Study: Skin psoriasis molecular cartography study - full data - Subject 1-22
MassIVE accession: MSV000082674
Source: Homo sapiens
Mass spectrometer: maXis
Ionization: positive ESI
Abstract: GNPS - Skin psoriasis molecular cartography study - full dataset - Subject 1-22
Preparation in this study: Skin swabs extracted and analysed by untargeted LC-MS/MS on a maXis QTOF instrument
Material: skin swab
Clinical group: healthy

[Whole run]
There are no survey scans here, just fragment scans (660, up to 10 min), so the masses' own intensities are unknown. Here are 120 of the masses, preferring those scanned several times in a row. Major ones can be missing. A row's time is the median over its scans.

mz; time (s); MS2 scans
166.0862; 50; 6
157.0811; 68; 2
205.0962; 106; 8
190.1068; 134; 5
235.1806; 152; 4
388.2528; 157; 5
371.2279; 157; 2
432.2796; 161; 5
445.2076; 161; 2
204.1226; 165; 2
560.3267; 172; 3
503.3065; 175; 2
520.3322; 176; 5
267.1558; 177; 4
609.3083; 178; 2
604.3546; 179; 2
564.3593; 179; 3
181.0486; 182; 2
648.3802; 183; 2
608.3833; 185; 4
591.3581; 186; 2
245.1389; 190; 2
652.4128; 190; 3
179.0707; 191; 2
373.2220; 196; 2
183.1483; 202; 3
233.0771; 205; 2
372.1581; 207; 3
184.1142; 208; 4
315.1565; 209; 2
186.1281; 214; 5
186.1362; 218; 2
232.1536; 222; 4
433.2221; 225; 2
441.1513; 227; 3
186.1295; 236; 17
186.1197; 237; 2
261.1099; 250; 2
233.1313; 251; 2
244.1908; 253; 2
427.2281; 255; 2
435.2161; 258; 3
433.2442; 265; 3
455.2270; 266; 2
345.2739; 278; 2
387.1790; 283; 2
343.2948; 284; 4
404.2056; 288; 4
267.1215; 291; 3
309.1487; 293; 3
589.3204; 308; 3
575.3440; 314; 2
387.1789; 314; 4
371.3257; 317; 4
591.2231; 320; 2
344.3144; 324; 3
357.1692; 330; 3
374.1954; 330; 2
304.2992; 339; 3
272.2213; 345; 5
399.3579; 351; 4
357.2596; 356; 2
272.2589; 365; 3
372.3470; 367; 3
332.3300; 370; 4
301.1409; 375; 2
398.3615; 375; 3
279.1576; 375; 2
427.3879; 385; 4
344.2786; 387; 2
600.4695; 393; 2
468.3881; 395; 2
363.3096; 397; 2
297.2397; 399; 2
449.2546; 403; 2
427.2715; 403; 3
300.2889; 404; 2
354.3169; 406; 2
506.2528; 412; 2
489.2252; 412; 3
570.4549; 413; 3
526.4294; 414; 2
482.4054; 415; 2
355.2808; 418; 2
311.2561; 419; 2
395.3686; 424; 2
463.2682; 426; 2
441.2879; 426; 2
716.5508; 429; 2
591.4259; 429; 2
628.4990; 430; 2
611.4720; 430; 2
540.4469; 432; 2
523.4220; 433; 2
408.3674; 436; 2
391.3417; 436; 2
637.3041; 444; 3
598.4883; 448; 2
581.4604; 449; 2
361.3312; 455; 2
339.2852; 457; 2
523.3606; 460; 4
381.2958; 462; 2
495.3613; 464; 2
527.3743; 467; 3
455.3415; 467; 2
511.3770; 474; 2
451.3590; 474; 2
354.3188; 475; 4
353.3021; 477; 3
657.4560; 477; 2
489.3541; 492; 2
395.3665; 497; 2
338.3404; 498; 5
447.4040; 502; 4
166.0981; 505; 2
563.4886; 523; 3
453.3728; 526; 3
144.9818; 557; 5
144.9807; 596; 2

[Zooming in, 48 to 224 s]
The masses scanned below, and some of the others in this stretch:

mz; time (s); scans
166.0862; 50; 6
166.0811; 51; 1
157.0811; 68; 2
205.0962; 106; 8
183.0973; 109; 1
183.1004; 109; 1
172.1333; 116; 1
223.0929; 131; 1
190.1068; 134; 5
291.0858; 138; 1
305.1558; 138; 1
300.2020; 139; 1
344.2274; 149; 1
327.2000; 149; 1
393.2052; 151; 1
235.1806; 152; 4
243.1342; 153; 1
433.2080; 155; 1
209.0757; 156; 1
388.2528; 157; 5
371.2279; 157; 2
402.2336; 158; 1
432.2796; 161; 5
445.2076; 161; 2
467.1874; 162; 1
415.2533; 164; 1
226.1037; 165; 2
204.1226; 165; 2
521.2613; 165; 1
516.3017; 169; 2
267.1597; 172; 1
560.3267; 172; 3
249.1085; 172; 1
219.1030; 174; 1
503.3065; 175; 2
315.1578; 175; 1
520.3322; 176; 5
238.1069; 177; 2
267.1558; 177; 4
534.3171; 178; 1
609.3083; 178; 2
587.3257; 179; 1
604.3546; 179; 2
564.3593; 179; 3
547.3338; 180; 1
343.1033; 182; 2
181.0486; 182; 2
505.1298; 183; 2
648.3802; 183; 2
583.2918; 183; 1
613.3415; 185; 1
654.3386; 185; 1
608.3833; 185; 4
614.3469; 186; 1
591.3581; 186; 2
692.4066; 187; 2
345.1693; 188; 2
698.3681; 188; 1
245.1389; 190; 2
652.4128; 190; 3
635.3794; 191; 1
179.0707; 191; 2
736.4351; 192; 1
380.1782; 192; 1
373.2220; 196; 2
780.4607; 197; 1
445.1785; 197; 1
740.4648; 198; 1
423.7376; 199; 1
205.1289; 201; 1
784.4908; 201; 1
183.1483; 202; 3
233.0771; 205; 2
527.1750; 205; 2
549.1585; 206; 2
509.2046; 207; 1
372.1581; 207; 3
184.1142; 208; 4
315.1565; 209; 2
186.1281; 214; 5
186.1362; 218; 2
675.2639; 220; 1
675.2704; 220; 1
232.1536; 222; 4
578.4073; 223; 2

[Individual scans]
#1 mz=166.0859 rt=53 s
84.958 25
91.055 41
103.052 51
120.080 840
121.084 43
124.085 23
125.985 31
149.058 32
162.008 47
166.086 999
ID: [M+H]+ of C9H11NO2; best candidate, uncertain: Phenylalanine, NC(Cc1ccccc1)C(=O)O. A better scan would help confirm this.
Annotated peaks:
166.086 precursor
120.080 C8H10N+ (CH2O2 lost)
91.055 C7H7+ (C2H5NO2 lost)
Possible structures for C9H11NO2 [M+H]+ (probability):
Phenylalanine, NC(Cc1ccccc1)C(=O)O: 0.65
not listed: 0.35

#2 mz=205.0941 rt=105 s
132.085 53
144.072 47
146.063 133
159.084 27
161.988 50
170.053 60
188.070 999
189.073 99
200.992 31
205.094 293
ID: Ion formula probably C9H14N2NaO2+. This ion alone may not settle the call.

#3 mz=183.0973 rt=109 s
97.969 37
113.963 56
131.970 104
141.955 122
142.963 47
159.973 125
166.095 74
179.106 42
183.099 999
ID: Likely inorganic or metal-containing ion.

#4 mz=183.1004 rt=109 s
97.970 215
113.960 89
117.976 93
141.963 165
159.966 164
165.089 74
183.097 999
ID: Likely inorganic or metal-containing ion.

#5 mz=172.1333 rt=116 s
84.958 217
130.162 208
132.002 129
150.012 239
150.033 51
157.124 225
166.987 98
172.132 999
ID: Ion formula C9H18NO2+; adduct and structure open.

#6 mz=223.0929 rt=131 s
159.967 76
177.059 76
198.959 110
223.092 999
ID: Ion formula probably C10H16NaO4+. A better scan would help confirm this.

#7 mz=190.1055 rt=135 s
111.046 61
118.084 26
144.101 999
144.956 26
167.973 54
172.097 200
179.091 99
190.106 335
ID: Ion formula probably C8H16NO4+.
Annotated peaks:
190.106 precursor
172.097 C8H14NO3+ (H2O lost)
144.101 C7H14NO2+ (CH2O2 lost)

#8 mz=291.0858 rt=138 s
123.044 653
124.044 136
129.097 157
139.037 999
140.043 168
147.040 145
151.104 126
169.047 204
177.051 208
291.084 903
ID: Likely formula C15H14O6 ([M+H]+, ion C15H15O6+). Much of the strong signal is not assigned to this ion.

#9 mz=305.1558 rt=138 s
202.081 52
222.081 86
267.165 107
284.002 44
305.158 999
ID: Ion formula probably C12H26NaO7+. This ion alone may not settle the call.

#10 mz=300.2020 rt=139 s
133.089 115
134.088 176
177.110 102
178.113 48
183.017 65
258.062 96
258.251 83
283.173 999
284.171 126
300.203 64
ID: Ion formula probably C12H30NO7+. This ion alone may not settle the call.
Annotated peaks:
300.203 precursor
284.171 C11H26NO7+ (CH4 lost)
283.173 C12H27O7+ (NH3 lost)

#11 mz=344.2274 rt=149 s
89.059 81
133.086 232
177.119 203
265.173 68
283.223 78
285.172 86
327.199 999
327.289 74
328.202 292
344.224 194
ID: C14H30O8, seen as [M+NH4]+; assigned to heptaethylene glycol, OCCOCCOCCOCCOCCOCCOCCO. Likely class: Organooxygen compounds. A better scan would help confirm this.
Annotated peaks:
344.224 precursor
327.199 C14H31O8+ (NH3 lost)
133.086 C6H13O3+
89.059 C4H9O2+
Possible structures for C14H30O8 [M+NH4]+ (probability):
heptaethylene glycol, OCCOCCOCCOCCOCCOCCOCCO: 0.91
not listed: 0.09

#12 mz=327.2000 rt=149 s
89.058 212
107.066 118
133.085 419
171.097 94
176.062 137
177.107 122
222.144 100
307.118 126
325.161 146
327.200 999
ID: Elutes with scan 11, and together they fit one molecule, C14H30O8, as [M+NH4]+ there and [M+H]+ here. Likely heptaethylene glycol, OCCOCCOCCOCCOCCOCCOCCO (C14H30O8, [M+H]+).

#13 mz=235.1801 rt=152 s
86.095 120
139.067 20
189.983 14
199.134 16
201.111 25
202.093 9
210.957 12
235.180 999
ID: Likely formula C14H22N2O ([M+H]+, ion C14H23N2O+).
Annotated peaks:
235.180 precursor
199.134 C14H17N+•
86.095 C5H12N+ (C9H11NO lost)

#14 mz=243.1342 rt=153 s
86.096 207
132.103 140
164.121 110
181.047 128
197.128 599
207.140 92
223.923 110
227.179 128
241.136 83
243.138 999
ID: Mass differences fit CH2O2 to 197.128. By mass alone: 86.096 C5H12N+. Tentative formulas, best first: C11H19N2O4+ 0.41. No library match.

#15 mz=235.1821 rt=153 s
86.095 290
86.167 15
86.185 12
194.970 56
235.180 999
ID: Likely formula C14H22N2O ([M+H]+, ion C14H23N2O+). A better scan would help confirm this.
Annotated peaks:
235.180 precursor
86.095 C5H12N+ (C9H11NO lost)

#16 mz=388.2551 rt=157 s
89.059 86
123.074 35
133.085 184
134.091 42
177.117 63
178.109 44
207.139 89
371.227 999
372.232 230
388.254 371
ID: Likely Octaethylene glycol, OCCOCCOCCOCCOCCOCCOCCOCCO (C16H34O9, [M+NH4]+). A better scan would help confirm this.
Annotated peaks:
388.254 precursor
371.227 C16H35O9+ (NH3 lost)
207.139 C13H19O2+
133.085 C6H13O3+
89.059 C4H9O2+
Possible structures for C16H34O9 [M+NH4]+ (probability):
Octaethylene glycol, OCCOCCOCCOCCOCCOCCOCCOCCO: 0.84
not listed: 0.16

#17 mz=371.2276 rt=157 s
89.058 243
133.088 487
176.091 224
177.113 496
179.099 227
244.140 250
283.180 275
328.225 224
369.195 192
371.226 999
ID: Comes out with scan 16, and the two masses fit one molecule, C16H34O9, as [M+NH4]+ there and [M+H]+ here. That would make the ion C16H35O9+.

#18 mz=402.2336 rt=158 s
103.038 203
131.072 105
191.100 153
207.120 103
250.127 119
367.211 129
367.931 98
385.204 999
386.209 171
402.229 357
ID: Ion formula probably C20H33N3NaO4+. A better scan would help confirm this.

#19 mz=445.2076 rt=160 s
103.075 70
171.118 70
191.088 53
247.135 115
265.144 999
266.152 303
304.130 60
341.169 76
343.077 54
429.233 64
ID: [M+H]+ of C21H32O10; a weak lead is dihydrophaseic acid 4-O-glucoside, CC(C=CC1(O)C2(C)COC1(C)CC(OC1OC(CO)C(O)C(O)C1O)C2)=CC(=O)O or something close to it.
Annotated peaks:
266.152 C15H22O4+•
265.144 C15H21O4+ (C6H12O6 lost)
103.075 C5H11O2+

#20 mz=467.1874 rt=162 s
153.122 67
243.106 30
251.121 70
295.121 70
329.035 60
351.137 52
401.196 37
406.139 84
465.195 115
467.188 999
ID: Elutes with scan 19, and the two masses fit one molecule, C21H32O10, as [M+H]+ there and [M+Na]+ here. That would make the ion C21H32NaO10+.

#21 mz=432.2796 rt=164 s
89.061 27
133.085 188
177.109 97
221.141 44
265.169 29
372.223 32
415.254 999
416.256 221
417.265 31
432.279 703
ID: Ion formula probably C18H42NO10+. This ion alone may not settle the call.
Annotated peaks:
432.279 precursor
415.254 C18H39O10+ (NH3 lost)
133.085 C6H13O3+

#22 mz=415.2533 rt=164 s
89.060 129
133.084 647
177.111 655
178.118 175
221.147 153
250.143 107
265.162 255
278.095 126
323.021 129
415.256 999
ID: Likely Nonaethylene glycol, OCCOCCOCCOCCOCCOCCOCCOCCOCCO (C18H38O10, [M+H]+).

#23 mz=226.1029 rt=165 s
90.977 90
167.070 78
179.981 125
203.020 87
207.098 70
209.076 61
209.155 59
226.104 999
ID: Ion formula probably C9H17NNaO4+. This ion alone may not settle the call.

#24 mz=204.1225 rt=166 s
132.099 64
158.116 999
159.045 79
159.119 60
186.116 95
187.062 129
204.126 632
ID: Mass differences fit CH2O2 to 158.116. Tentative formulas, best first: C9H18NO4+ 0.75. Top candidate: [M+H]+ of C9H17NO4. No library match.

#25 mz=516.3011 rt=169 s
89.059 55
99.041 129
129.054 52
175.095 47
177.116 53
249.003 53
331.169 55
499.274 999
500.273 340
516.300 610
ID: Mass differences fit NH3 to 499.274. By mass alone: 89.059 C4H9O2+. Formula: undetermined. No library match.

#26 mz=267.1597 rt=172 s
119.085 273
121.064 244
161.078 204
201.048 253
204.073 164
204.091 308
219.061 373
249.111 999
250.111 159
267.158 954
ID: Ion formula probably C15H23O4+. A better scan would help confirm this. Much of the strong signal is not assigned to this ion.

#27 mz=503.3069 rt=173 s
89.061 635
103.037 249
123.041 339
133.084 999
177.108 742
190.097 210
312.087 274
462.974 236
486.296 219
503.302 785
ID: Ion formula C22H47O12+; adduct and structure open. Much of the strong signal is not assigned to this ion.

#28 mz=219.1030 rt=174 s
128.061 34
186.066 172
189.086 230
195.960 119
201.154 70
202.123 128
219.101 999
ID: Ion formula C13H15O3+; adduct and structure open. A better scan would help confirm this.

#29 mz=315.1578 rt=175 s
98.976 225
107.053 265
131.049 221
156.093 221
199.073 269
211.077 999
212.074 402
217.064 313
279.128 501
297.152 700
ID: Likely formula C19H22O4 ([M+H]+, ion C19H23O4+). Much of the strong signal is not assigned to this ion.

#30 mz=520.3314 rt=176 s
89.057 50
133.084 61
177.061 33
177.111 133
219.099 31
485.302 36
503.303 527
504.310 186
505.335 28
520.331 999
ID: Likely undecaethylene glycol, OCCOCCOCCOCCOCCOCCOCCOCCOCCOCCOCCO (C22H46O12, [M+NH4]+). A better scan would help confirm this.
Annotated peaks:
520.331 precursor
503.303 C22H47O12+ (NH3 lost)
177.111 C8H17O4+
Possible structures for C22H46O12 [M+NH4]+ (probability):
undecaethylene glycol, OCCOCCOCCOCCOCCOCCOCCOCCOCCOCCOCCO: 0.70
not listed: 0.30

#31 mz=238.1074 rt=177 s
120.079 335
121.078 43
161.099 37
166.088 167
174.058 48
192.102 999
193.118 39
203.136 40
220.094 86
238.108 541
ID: Likely formula C12H15NO4 ([M+H]+, ion C12H16NO4+). Likely class: Carboxylic acids and derivatives. A better scan would help confirm this.
Annotated peaks:
238.108 precursor
192.102 C11H14NO2+ (CH2O2 lost)
120.079 C8H10N+ (C4H6O4 lost)
Possible structures for C12H15NO4 [M+H]+ (probability):
N-lactoyl-phenylalanine, CC(O)C(=O)NC(Cc1ccccc1)C(=O)O: 0.29
3-hydroxypropionyl phenylalanine, O=C(CCO)NC(Cc1ccccc1)C(=O)O: 0.05
not listed: 0.66

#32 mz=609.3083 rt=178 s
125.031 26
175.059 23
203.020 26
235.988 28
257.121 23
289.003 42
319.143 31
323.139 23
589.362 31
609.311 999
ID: Ion formula C26H50NaO14+; adduct and structure open. This ion alone may not settle the call.

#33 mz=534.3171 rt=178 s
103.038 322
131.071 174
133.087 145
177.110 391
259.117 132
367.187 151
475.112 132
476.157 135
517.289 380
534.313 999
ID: Mass differences fit NH3 to 517.289. Tentative formulas, best first: C28H44N3O7+ 0.51. If C28H44N3O7+: peaks explained: 517.289 C28H41N2O7+, 367.187 C18H27N2O6+, 259.117 C12H19O6+, 131.071 C6H11O3+, 103.038 C4H7O3+. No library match.

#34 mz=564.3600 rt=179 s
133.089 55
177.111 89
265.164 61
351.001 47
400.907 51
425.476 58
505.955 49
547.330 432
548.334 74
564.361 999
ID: Likely dodecaethylene glycol, OCCOCCOCCOCCOCCOCCOCCOCCOCCOCCOCCOCCO (C24H50O13, [M+NH4]+). A better scan would help confirm this.
Annotated peaks:
564.361 precursor
547.330 C24H51O13+ (NH3 lost)
265.164 C12H25O6+
177.111 C8H17O4+
Possible structures for C24H50O13 [M+NH4]+ (probability):
dodecaethylene glycol, OCCOCCOCCOCCOCCOCCOCCOCCOCCOCCOCCOCCO: 0.80
not listed: 0.20

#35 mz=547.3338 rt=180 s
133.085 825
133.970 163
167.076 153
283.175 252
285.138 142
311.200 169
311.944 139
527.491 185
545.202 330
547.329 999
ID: Appears at about the same time as scan 34, and the two masses fit one molecule, C24H50O13, as [M+NH4]+ there and [M+H]+ here. Likely dodecaethylene glycol, OCCOCCOCCOCCOCCOCCOCCOCCOCCOCCOCCOCCO (C24H50O13, [M+H]+).

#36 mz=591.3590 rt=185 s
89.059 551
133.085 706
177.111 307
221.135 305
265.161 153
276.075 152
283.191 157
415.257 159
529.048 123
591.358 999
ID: Likely HO-PEG13-OH, OCCOCCOCCOCCOCCOCCOCCOCCOCCOCCOCCOCCOCCO (C26H54O14, [M+H]+).

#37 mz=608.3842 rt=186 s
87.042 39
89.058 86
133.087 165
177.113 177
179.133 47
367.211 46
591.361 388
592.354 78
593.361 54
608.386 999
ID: Comes out with scan 36, and the two masses fit one molecule, C26H54O14, as [M+H]+ there and [M+NH4]+ here. That would make the ion C26H58NO14+.
Annotated peaks:
608.386 precursor
592.354 C25H54NO14+ (CH4 lost)
591.361 C26H55O14+ (NH3 lost)
177.113 C8H17O4+
133.087 C6H13O3+

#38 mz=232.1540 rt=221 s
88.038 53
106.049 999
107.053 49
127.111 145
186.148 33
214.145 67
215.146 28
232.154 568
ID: Ion formula C11H22NO4+; adduct and structure open.
Annotated peaks:
232.154 precursor
214.145 C11H20NO3+ (H2O lost)
127.111 C8H15O+ (C3H7NO3 lost)
106.049 C3H8NO3+ (C8H14O lost)

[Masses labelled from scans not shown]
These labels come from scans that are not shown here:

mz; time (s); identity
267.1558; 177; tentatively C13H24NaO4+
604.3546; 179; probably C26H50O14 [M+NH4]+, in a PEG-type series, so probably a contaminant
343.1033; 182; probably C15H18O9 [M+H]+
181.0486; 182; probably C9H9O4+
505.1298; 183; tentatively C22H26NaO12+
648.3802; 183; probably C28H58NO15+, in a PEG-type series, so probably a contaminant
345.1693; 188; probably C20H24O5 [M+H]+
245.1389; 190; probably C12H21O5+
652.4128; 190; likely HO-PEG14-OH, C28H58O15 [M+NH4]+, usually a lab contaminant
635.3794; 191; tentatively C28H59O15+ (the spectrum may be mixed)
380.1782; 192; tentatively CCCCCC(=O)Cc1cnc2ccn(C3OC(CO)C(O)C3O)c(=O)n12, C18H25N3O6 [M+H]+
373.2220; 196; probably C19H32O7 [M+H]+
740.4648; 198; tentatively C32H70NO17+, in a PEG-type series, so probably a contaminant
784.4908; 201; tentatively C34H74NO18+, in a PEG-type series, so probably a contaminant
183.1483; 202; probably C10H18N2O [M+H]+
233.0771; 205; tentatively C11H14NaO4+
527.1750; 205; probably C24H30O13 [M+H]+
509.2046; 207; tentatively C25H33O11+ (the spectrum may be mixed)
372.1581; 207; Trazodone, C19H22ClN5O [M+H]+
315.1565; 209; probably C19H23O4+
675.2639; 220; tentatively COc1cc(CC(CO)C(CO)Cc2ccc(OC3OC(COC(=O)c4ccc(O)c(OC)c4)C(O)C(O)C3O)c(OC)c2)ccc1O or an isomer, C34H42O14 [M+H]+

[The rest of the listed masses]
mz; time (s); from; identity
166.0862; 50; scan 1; tentatively Phenylalanine, C9H11NO2 [M+H]+
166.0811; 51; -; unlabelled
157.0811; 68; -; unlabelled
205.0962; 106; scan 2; tentatively C9H14N2NaO2+
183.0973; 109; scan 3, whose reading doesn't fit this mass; unlabelled
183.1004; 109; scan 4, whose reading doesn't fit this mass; unlabelled
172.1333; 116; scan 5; probably C9H18NO2+
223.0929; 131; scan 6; tentatively C10H16NaO4+
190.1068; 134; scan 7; tentatively C8H16NO4+
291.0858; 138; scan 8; probably C15H14O6 [M+H]+ (the spectrum may be mixed)
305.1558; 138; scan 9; tentatively C12H26NaO7+
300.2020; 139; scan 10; tentatively C12H30NO7+
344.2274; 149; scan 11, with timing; probably [M+NH4]+ of the molecule that gives 327.2000 (likely heptaethylene glycol), usually a lab contaminant
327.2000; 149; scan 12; likely heptaethylene glycol, C14H30O8 [M+H]+, usually a lab contaminant
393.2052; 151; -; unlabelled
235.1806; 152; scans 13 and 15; probably C14H22N2O [M+H]+
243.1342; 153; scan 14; unlabelled
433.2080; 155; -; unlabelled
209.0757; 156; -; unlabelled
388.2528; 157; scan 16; likely Octaethylene glycol, C16H34O9 [M+NH4]+, usually a lab contaminant
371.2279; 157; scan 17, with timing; probably [M+H]+ of the molecule that gives 388.2528 (likely Octaethylene glycol), usually a lab contaminant
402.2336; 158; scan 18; tentatively C20H33N3NaO4+
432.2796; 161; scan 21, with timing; probably [M+NH4]+ of the molecule that gives 415.2533 (likely Nonaethylene glycol), usually a lab contaminant
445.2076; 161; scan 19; tentatively dihydrophaseic acid 4-O-glucoside or an isomer, C21H32O10 [M+H]+
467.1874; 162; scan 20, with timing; probably [M+Na]+ of the molecule that gives 445.2076 (tentatively dihydrophaseic acid 4-O-glucoside or an isomer)
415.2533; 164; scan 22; likely Nonaethylene glycol, C18H38O10 [M+H]+, usually a lab contaminant
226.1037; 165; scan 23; tentatively C9H17NNaO4+
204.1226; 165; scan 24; unlabelled
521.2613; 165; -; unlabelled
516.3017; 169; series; probably an ethoxylated polymer, in a series 44.026 Da apart in neutral mass
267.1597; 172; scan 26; tentatively C15H23O4+ (the spectrum may be mixed)
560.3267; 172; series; probably an ethoxylated polymer, in a series 44.026 Da apart in neutral mass
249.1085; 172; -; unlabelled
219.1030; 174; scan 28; probably C13H15O3+
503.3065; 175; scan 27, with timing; probably [M+H]+ of the molecule that gives 520.3322 (likely undecaethylene glycol), usually a lab contaminant
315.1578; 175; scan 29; probably C19H22O4 [M+H]+ (the spectrum may be mixed)
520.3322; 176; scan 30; likely undecaethylene glycol, C22H46O12 [M+NH4]+, usually a lab contaminant
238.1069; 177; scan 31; probably C12H15NO4 [M+H]+
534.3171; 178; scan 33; unlabelled
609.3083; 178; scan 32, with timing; probably [M+Na]+ of the molecule that gives 604.3546 (C26H50O14), in a PEG-type series, so probably a contaminant
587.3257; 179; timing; probably [M+H]+ of the molecule that gives 604.3546 (C26H50O14), in a PEG-type series, so probably a contaminant
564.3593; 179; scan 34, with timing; probably [M+NH4]+ of the molecule that gives 547.3338 (likely dodecaethylene glycol), usually a lab contaminant
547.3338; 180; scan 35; likely dodecaethylene glycol, C24H50O13 [M+H]+, usually a lab contaminant
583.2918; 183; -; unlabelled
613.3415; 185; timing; probably [M+Na]+ of the molecule that gives 591.3581 (likely HO-PEG13-OH), usually a lab contaminant
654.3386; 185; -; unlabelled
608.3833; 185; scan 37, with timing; probably [M+NH4]+ of the molecule that gives 591.3581 (likely HO-PEG13-OH), usually a lab contaminant
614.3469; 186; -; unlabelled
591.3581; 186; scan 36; likely HO-PEG13-OH, C26H54O14 [M+H]+, usually a lab contaminant
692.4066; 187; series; probably an ethoxylated polymer, in a series 44.026 Da apart in neutral mass
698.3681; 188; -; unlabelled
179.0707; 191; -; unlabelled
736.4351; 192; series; probably an ethoxylated polymer, in a series 44.026 Da apart in neutral mass
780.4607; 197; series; probably an ethoxylated polymer, in a series 44.026 Da apart in neutral mass
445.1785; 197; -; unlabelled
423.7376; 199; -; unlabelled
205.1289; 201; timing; probably [M+Na]+ of the molecule that gives 183.1483 (C10H18N2O)
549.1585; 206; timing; probably [M+Na]+ of the molecule that gives 527.1750 (C24H30O13)
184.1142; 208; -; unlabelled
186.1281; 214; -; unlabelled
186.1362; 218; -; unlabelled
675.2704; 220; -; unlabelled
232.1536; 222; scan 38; C11H22NO4+
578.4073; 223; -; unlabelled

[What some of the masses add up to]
- At 149 s, 2 masses probably come from one molecule, likely heptaethylene glycol (C14H30O8), usually a lab contaminant: 327.2000 [M+H]+ and 344.2274 [M+NH4]+.
- At 157 s, 2 masses probably come from one molecule, likely Octaethylene glycol (C16H34O9), usually a lab contaminant: 388.2528 [M+NH4]+ and 371.2279 [M+H]+.
- At 161 s, 2 masses probably come from one molecule, tentatively dihydrophaseic acid 4-O-glucoside or an isomer (C21H32O10): 445.2076 [M+H]+ and 467.1874 [M+Na]+.
- At 164 s, 2 masses probably come from one molecule, likely Nonaethylene glycol (C18H38O10), usually a lab contaminant: 415.2533 [M+H]+ and 432.2796 [M+NH4]+.
- At 176 s, 2 masses probably come from one molecule, likely undecaethylene glycol (C22H46O12), usually a lab contaminant: 520.3322 [M+NH4]+ and 503.3065 [M+H]+.
- At 179 s, 3 masses probably come from one molecule, C26H50O14, in a PEG-type series, so probably a contaminant: 604.3546 [M+NH4]+, 587.3257 [M+H]+ and 609.3083 [M+Na]+.
- At 180 s, 2 masses probably come from one molecule, likely dodecaethylene glycol (C24H50O13), usually a lab contaminant: 547.3338 [M+H]+ and 564.3593 [M+NH4]+.
- At 186 s, 3 masses probably come from one molecule, likely HO-PEG13-OH (C26H54O14), usually a lab contaminant: 591.3581 [M+H]+, 613.3415 [M+Na]+ and 608.3833 [M+NH4]+.
- At 202 s, 2 masses probably come from one molecule, C10H18N2O: 183.1483 [M+H]+ and 205.1289 [M+Na]+.
- At 205 s, 2 masses probably come from one molecule, C24H30O13: 527.1750 [M+H]+ and 549.1585 [M+Na]+.